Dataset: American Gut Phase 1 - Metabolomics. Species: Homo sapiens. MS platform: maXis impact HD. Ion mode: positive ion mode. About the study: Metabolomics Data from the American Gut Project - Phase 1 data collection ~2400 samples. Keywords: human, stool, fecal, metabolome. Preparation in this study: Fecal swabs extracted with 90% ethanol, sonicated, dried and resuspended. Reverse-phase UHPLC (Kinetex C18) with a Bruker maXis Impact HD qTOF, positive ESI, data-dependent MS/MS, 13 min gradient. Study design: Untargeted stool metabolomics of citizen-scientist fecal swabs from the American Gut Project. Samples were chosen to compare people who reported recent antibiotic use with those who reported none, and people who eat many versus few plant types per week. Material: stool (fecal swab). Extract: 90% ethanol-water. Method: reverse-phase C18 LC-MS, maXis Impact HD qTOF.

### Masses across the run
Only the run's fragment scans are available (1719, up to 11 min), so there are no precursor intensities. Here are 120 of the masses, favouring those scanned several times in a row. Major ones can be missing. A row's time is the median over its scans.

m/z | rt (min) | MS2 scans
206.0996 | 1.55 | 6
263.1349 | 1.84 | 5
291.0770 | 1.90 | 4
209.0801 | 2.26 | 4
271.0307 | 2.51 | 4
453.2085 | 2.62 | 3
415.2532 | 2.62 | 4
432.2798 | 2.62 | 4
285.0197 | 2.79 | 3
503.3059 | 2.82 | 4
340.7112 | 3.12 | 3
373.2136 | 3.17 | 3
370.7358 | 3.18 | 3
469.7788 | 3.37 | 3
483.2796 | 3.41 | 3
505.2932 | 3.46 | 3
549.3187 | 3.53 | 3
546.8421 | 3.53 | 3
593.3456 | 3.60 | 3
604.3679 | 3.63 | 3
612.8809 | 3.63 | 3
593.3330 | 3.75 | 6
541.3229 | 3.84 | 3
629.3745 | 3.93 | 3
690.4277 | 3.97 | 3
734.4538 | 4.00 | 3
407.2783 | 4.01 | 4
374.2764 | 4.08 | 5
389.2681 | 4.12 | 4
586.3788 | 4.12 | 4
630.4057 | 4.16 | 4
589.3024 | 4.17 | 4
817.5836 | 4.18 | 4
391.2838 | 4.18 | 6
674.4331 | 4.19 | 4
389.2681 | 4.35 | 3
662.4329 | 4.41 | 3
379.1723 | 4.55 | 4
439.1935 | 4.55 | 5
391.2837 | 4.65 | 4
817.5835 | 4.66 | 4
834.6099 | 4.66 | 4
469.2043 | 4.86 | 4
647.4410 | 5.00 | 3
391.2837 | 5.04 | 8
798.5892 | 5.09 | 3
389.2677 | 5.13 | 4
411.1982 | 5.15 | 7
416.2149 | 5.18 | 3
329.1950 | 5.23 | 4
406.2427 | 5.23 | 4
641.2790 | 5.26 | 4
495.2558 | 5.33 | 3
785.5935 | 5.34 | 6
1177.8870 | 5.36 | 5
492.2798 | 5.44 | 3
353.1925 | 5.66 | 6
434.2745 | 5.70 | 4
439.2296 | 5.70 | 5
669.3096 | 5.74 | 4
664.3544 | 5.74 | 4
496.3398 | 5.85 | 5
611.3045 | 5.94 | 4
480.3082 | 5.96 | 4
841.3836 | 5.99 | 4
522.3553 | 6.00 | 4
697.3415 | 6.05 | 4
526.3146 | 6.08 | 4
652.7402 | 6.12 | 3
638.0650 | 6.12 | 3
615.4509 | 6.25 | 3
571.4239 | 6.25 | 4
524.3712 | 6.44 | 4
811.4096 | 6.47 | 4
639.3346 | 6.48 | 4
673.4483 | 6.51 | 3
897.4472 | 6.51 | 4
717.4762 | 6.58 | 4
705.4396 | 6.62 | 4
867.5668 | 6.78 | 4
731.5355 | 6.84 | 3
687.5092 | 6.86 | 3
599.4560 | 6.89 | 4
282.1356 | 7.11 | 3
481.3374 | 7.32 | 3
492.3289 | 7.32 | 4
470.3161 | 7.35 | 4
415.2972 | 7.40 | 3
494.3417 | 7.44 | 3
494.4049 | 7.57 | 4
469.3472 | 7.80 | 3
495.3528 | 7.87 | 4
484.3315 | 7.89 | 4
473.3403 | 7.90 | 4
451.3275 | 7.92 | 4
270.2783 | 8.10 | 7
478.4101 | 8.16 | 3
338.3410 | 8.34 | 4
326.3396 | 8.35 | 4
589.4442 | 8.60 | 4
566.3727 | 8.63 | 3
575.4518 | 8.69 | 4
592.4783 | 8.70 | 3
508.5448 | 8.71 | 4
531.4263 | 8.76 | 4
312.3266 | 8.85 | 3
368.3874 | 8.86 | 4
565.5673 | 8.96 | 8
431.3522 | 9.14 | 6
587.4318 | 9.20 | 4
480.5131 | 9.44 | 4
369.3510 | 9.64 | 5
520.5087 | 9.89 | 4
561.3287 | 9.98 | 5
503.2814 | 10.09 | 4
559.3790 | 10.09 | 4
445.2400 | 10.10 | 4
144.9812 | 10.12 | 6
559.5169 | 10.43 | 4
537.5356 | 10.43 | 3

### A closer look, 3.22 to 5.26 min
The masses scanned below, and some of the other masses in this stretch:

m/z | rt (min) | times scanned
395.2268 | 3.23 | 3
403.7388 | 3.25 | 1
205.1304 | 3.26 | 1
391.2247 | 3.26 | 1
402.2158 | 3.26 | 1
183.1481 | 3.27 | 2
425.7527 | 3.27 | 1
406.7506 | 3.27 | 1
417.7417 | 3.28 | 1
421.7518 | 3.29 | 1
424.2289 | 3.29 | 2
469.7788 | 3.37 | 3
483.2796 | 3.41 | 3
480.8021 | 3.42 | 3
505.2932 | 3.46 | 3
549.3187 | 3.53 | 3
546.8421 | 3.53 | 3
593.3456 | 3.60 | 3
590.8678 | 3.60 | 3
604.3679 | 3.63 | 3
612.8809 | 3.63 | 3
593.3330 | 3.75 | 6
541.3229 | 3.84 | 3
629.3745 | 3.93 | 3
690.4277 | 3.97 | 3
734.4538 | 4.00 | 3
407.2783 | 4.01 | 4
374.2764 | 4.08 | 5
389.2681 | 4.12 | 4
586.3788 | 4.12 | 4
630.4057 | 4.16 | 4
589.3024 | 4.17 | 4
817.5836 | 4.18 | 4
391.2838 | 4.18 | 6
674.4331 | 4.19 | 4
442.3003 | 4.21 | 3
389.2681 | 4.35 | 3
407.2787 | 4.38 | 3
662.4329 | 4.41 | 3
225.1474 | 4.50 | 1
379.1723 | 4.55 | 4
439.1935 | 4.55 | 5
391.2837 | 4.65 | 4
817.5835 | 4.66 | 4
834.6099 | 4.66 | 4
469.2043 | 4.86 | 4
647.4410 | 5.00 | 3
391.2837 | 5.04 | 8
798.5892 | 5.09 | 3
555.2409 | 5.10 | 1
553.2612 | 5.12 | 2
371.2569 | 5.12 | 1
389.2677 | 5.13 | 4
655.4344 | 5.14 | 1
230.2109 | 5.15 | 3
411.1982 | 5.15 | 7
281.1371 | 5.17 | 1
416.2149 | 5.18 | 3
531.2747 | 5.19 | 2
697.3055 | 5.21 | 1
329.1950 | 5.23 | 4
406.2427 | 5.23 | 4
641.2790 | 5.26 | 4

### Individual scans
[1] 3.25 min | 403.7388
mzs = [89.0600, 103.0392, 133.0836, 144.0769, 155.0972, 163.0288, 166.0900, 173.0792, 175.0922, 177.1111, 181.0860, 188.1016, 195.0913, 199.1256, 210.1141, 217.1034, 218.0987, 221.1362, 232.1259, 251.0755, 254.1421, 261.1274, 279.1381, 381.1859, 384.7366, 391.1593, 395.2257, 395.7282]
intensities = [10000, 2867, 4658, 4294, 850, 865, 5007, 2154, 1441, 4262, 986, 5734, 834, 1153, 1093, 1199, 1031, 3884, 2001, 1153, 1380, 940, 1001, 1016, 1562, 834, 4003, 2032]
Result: Small ions: 103.0392 C4H7O3+, 89.0600 C4H9O2+. No confident formula. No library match.

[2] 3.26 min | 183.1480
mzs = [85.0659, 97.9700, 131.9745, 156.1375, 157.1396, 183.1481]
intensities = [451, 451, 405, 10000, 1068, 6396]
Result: Ion C10H19N2O+, likely [M+H]+ of C10H18N2O; structure open. This scan alone may not settle the call. (p = 0.90).
Peak assignments: 156.1375 C9H18NO+ loss of HCN; 183.1481 precursor

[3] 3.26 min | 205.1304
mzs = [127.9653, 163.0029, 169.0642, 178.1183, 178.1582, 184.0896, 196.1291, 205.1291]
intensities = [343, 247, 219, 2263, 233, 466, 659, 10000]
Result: Elutes with scan 2, and together they fit one molecule, C10H18N2O, as [M+H]+ there and [M+Na]+ here. So this ion is probably C10H18N2NaO+.
Peak assignments: 178.1183 C9H17NNaO+ loss of HCN; 205.1291 precursor

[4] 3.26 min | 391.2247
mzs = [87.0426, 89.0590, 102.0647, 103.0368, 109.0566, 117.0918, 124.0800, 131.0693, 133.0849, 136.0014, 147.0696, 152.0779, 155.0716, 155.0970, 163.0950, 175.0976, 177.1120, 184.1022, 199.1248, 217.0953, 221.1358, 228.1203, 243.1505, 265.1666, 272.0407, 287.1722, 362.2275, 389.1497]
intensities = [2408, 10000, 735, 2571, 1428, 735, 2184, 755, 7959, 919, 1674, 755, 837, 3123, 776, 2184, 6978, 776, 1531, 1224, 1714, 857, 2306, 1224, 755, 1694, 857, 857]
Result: Probably not a sample metabolite as such: magnesium adduct ion, MgC14H36N2O7Na+. (p = 0.58)

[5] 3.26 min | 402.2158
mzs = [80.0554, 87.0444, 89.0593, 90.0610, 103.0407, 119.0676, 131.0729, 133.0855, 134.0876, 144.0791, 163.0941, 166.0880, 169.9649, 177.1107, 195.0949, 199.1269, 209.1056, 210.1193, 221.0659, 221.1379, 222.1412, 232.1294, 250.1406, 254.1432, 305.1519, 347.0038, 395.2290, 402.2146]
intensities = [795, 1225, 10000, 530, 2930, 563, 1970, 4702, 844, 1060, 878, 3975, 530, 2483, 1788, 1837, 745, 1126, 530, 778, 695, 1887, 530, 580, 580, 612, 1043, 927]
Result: Probably not a sample metabolite as such: magnesium adduct ion, MgC12H34N4O9+. (p = 0.68)

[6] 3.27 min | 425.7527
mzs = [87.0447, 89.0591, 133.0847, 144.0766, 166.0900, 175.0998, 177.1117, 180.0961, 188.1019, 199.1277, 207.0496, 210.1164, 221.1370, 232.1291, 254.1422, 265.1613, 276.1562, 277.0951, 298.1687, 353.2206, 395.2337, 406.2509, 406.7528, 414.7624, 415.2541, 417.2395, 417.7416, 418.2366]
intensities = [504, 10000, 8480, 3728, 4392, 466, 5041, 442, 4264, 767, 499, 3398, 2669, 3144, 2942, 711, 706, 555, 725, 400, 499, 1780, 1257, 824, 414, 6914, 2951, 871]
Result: Small ions: 89.0591 C4H9O2+, 87.0447 C4H7O2+. No confident formula. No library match.

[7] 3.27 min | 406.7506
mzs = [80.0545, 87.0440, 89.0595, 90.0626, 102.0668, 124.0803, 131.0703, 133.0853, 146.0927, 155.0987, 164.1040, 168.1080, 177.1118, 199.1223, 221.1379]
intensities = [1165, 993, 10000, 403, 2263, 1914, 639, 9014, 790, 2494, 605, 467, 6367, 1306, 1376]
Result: Small ions: 131.0703 C6H11O3+, 89.0595 C4H9O2+, 87.0440 C4H7O2+. No confident formula. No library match.

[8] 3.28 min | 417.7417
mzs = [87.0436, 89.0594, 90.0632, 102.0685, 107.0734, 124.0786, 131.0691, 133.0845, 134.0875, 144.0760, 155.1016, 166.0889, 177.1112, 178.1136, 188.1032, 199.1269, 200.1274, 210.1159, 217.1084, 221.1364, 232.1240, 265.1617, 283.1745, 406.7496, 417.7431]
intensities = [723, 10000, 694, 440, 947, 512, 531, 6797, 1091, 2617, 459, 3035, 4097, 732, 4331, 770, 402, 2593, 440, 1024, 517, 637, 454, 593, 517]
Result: Small ions: 89.0594 C4H9O2+, 87.0436 C4H7O2+. No confident formula. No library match.

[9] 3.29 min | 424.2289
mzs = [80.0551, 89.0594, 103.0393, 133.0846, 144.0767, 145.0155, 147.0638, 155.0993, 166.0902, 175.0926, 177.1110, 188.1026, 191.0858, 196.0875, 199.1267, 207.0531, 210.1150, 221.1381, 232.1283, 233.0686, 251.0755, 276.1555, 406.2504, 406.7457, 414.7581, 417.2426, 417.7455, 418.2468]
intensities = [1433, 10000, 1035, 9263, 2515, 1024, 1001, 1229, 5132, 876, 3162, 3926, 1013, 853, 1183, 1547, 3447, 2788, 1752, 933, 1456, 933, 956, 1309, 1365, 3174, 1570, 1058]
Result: Probably not a sample metabolite as such: magnesium adduct ion, MgC16H37N4O5Cl+. (p = 0.66)

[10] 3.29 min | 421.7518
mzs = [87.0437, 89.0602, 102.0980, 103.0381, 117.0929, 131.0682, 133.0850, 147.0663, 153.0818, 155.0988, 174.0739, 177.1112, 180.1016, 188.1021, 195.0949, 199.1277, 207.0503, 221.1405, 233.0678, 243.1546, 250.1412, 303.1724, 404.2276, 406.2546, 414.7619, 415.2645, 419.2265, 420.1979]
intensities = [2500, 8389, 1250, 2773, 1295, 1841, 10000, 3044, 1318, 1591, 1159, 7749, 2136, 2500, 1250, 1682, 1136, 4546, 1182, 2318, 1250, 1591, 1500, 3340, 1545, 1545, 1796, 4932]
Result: Small ions: 103.0381 C4H7O3+, 89.0602 C4H9O2+, 87.0437 C4H7O2+. No confident formula. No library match.

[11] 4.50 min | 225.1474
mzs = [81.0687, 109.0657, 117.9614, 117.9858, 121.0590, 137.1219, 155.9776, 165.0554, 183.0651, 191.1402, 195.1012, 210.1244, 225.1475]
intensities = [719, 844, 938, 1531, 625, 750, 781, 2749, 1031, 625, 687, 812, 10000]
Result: Ion formula probably C13H21O3+. This spectrum alone may not be enough to confirm it.

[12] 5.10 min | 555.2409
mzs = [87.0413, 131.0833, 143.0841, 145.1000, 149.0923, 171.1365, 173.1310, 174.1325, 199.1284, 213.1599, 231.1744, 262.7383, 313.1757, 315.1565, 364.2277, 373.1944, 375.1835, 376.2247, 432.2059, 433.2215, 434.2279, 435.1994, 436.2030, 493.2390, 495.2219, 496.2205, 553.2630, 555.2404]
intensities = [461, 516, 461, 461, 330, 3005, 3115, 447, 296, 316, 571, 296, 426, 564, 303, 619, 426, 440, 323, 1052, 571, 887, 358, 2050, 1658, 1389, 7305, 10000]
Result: Ion formula probably C25H40NaO12+. This scan alone may not settle the call. (p = 0.75).
Peak assignments: 143.0841 C11H11+; 145.1000 C11H13+; 149.0923 C8H14NaO+; 171.1365 C10H19O2+; 173.1310 C13H17+; 199.1284 C9H20NaO3+; 231.1744 C16H23O+; 313.1757 C18H26NaO3+; 315.1565 C17H24NaO4+; 373.1944 C20H30NaO5+; 375.1835 C14H31O11+; 433.2215 C24H33O7+; 493.2390 C24H38NaO9+ loss of CH2O3; 495.2219 C25H35O10+; 555.2404 precursor

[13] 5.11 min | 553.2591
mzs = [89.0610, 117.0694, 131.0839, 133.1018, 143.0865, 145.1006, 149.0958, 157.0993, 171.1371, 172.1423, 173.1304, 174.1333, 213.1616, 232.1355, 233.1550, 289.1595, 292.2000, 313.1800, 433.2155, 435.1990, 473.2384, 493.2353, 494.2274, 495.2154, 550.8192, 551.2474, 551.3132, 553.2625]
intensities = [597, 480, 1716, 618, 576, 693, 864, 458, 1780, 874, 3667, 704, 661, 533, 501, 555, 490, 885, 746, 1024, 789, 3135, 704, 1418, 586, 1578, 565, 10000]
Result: Ion formula probably C26H42NaO11+. (p = 0.53).
Peak assignments: 117.0694 C9H9+; 131.0839 C10H11+; 133.1018 C10H13+; 145.1006 C11H13+; 149.0958 C10H13O+; 157.0993 C12H13+; 171.1371 C10H19O2+; 433.2155 C22H34NaO7+; 473.2384 C23H37O10+ loss of C3H5NaO; 493.2353 C24H38NaO9+ loss of C2H4O2; 495.2154 C23H36NaO10+ loss of C3H6O; 553.2625 precursor

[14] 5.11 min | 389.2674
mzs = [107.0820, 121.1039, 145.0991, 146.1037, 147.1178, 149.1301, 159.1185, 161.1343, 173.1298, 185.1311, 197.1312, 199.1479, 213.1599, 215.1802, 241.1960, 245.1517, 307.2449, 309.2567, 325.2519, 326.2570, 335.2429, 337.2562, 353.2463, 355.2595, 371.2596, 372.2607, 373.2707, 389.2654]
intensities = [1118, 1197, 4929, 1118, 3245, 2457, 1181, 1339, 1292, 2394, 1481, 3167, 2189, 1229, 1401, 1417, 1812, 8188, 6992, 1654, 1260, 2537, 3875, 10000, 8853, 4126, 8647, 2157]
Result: Composition C24H37O4+; not identified further.

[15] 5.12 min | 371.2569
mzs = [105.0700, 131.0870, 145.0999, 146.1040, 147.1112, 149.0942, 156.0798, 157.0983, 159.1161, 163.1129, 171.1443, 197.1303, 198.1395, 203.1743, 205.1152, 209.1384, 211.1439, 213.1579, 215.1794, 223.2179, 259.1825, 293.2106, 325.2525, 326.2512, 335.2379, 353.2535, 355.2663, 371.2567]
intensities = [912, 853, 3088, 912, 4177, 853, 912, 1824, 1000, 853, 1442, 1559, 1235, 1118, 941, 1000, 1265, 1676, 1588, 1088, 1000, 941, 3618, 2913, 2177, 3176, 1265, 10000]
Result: Ion formula probably C24H35O3+.

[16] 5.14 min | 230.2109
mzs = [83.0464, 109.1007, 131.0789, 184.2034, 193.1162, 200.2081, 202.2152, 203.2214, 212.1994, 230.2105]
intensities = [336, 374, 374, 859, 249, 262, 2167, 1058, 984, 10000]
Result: Ion C13H28NO2+, likely [M+H]+ of C13H27NO2; structure open. This scan alone may not settle the call. (p = 0.87).
Peak assignments: 109.1007 C8H13+; 202.2152 C12H28NO+ loss of CO; 212.1994 C13H26NO+ loss of H2O; 230.2105 precursor

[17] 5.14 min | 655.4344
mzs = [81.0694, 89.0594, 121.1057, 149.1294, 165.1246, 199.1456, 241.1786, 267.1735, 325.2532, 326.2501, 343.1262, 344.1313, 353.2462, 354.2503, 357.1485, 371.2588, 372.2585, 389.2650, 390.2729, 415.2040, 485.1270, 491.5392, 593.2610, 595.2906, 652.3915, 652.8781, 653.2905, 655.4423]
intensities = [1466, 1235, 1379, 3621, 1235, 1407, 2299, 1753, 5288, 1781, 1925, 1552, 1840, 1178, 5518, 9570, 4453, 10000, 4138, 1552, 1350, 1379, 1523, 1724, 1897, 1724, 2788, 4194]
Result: Small ions: 89.0594 C4H9O2+, 81.0694 C6H9+. No confident formula. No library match.

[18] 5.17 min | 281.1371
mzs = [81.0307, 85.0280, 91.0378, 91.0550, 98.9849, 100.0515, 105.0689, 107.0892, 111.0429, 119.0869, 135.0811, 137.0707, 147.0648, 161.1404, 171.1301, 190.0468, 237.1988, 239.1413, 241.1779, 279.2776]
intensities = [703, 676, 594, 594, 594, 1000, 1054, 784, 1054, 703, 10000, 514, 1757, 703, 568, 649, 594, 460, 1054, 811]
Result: Ion formula probably C15H21O5+.

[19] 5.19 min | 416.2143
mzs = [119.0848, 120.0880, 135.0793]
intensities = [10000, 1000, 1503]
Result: Small ions: 119.0848 C9H11+. No confident formula. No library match.

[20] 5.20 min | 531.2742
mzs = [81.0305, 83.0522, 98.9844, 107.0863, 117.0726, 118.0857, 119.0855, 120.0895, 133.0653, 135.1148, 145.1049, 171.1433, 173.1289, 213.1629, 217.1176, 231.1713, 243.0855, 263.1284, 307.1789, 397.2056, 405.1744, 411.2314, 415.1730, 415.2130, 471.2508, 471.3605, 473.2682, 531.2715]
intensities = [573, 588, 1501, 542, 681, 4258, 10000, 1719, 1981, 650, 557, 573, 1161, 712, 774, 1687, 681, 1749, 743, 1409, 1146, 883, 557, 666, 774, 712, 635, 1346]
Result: Small ions: 119.0855 C9H11+, 118.0857 C5H12NO2+. No confident formula. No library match.

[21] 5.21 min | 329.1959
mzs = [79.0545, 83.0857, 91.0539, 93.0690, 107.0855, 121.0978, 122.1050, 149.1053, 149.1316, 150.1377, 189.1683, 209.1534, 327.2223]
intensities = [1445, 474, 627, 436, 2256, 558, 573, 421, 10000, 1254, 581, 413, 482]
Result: Ion C17H29O6+, likely [M+H]+ of C17H28O6; structure open. (p = 0.86). Class: Carboxylic acids and derivatives.
Peak assignments: 79.0545 C6H7+; 83.0857 C6H11+; 91.0539 C7H7+; 93.0690 C7H9+; 107.0855 C8H11+; 149.1316 C11H17+; 209.1534 C13H21O2+

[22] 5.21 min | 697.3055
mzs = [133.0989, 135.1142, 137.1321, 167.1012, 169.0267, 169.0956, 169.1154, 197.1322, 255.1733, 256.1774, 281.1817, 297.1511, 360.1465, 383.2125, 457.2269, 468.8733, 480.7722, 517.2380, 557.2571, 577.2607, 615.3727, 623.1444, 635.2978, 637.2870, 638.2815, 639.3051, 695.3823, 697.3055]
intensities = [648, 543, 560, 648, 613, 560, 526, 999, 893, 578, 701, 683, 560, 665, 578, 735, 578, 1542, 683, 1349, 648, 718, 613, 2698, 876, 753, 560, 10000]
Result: Ion formula probably C32H50NaO15+. This scan alone may not settle the call. (p = 0.74).
Peak assignments: 137.1321 C10H17+; 197.1322 C15H17+; 255.1733 C18H23O+; 256.1774 C16H25NaO+•; 297.1511 C12H25O8+; 457.2269 C19H37O12+; 517.2380 C26H38NaO9+; 635.2978 C31H48NaO12+ loss of CH2O3; 637.2870 C32H45O13+; 697.3055 precursor

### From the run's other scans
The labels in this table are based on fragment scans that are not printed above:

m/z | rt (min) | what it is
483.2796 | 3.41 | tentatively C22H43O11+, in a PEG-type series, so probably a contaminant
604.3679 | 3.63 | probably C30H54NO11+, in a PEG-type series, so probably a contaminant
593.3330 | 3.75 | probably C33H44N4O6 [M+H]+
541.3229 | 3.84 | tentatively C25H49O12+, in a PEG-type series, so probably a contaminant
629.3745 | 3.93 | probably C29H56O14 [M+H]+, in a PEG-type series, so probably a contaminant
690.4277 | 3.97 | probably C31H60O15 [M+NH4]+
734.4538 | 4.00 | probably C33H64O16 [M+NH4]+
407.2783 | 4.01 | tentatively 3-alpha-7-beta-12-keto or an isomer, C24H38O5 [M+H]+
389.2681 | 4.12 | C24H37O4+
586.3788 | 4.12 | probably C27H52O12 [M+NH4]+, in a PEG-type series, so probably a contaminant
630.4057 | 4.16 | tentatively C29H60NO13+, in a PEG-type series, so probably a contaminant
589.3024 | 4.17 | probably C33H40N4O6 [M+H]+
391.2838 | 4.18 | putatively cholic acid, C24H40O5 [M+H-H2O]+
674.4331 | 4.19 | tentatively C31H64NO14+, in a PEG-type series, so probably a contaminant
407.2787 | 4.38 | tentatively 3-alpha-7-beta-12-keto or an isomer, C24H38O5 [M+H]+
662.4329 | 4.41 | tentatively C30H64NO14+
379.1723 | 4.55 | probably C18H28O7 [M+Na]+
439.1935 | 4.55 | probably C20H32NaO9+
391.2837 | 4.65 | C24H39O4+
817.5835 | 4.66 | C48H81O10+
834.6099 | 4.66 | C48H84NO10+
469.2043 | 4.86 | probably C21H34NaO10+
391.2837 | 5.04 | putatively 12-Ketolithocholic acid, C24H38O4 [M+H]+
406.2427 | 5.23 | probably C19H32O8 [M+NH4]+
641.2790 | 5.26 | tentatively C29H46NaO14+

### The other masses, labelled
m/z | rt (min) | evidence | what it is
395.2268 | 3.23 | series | probably an ethoxylated polymer, one of a series 44.026 Da apart in neutral mass
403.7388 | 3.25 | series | probably an ethoxylated polymer, one of a series 44.026 Da apart in neutral mass
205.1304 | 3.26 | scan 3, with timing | probably [M+Na]+ of the molecule that gives 183.1481 (C10H18N2O)
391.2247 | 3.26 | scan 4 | probably a magnesium adduct ion, in a PEG-type series, so probably a contaminant
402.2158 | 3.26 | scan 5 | probably a magnesium adduct ion, in a PEG-type series, so probably a contaminant
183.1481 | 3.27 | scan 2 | probably C10H18N2O [M+H]+
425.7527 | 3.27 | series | probably an ethoxylated polymer, one of a series 44.026 Da apart in neutral mass
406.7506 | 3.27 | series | probably an ethoxylated polymer, one of a series 44.026 Da apart in neutral mass
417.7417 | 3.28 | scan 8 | unknown
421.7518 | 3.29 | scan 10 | unknown
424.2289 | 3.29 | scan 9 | probably a magnesium adduct ion, in a PEG-type series, so probably a contaminant
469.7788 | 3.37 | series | probably an ethoxylated polymer, one of a series 44.026 Da apart in neutral mass
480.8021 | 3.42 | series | probably an ethoxylated polymer, one of a series 44.026 Da apart in neutral mass
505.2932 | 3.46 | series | probably an ethoxylated polymer, one of a series 44.026 Da apart in neutral mass
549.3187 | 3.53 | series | probably an ethoxylated polymer, one of a series 44.026 Da apart in neutral mass
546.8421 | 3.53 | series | probably an ethoxylated polymer, one of a series 44.026 Da apart in neutral mass
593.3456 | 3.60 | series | probably an ethoxylated polymer, one of a series 44.026 Da apart in neutral mass
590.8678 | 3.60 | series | probably an ethoxylated polymer, one of a series 44.026 Da apart in neutral mass
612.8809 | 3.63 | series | probably an ethoxylated polymer, one of a series 44.026 Da apart in neutral mass
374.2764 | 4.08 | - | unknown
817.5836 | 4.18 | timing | probably [2M+H]+ of the molecule that gives 391.2838 (putatively cholic acid)
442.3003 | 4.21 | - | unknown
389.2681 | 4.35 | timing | probably [M+H-H2O]+ of the molecule that gives 407.2787 (tentatively 3-alpha-7-beta-12-keto or an isomer)
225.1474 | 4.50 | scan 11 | tentatively C13H21O3+
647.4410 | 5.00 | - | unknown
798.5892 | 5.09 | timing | probably [2M+NH4]+ of the molecule that gives 391.2837 (putatively 12-Ketolithocholic acid)
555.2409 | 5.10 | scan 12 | tentatively C25H40NaO12+
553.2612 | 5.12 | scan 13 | tentatively C26H42NaO11+
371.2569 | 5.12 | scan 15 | tentatively C24H35O3+
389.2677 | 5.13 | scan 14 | probably C24H37O4+
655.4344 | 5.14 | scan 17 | unknown
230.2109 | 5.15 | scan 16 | probably C13H27NO2 [M+H]+
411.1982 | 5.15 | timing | probably [M+Na]+ of the molecule that gives 406.2427 (C19H32O8)
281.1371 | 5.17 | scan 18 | tentatively C15H21O5+
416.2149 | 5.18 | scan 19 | unknown
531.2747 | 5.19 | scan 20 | unknown
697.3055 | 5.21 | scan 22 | tentatively C32H50NaO15+
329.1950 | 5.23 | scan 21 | probably C17H28O6 [M+H]+

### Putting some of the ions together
- At 3.27 min, 2 masses probably come from one molecule, C10H18N2O: 183.1481 [M+H]+ and 205.1304 [M+Na]+.
- At 4.18 min, 2 masses probably come from one molecule, putatively cholic acid (C24H40O5): 391.2838 [M+H-H2O]+ and 817.5836 [2M+H]+.
- At 4.38 min, 2 masses probably come from one molecule, tentatively 3-alpha-7-beta-12-keto or an isomer (C24H38O5): 407.2787 [M+H]+ and 389.2681 [M+H-H2O]+.
- At 5.04 min, 2 masses probably come from one molecule, putatively 12-Ketolithocholic acid (C24H38O4): 391.2837 [M+H]+ and 798.5892 [2M+NH4]+.
- At 5.23 min, 2 masses probably come from one molecule, C19H32O8: 406.2427 [M+NH4]+ and 411.1982 [M+Na]+.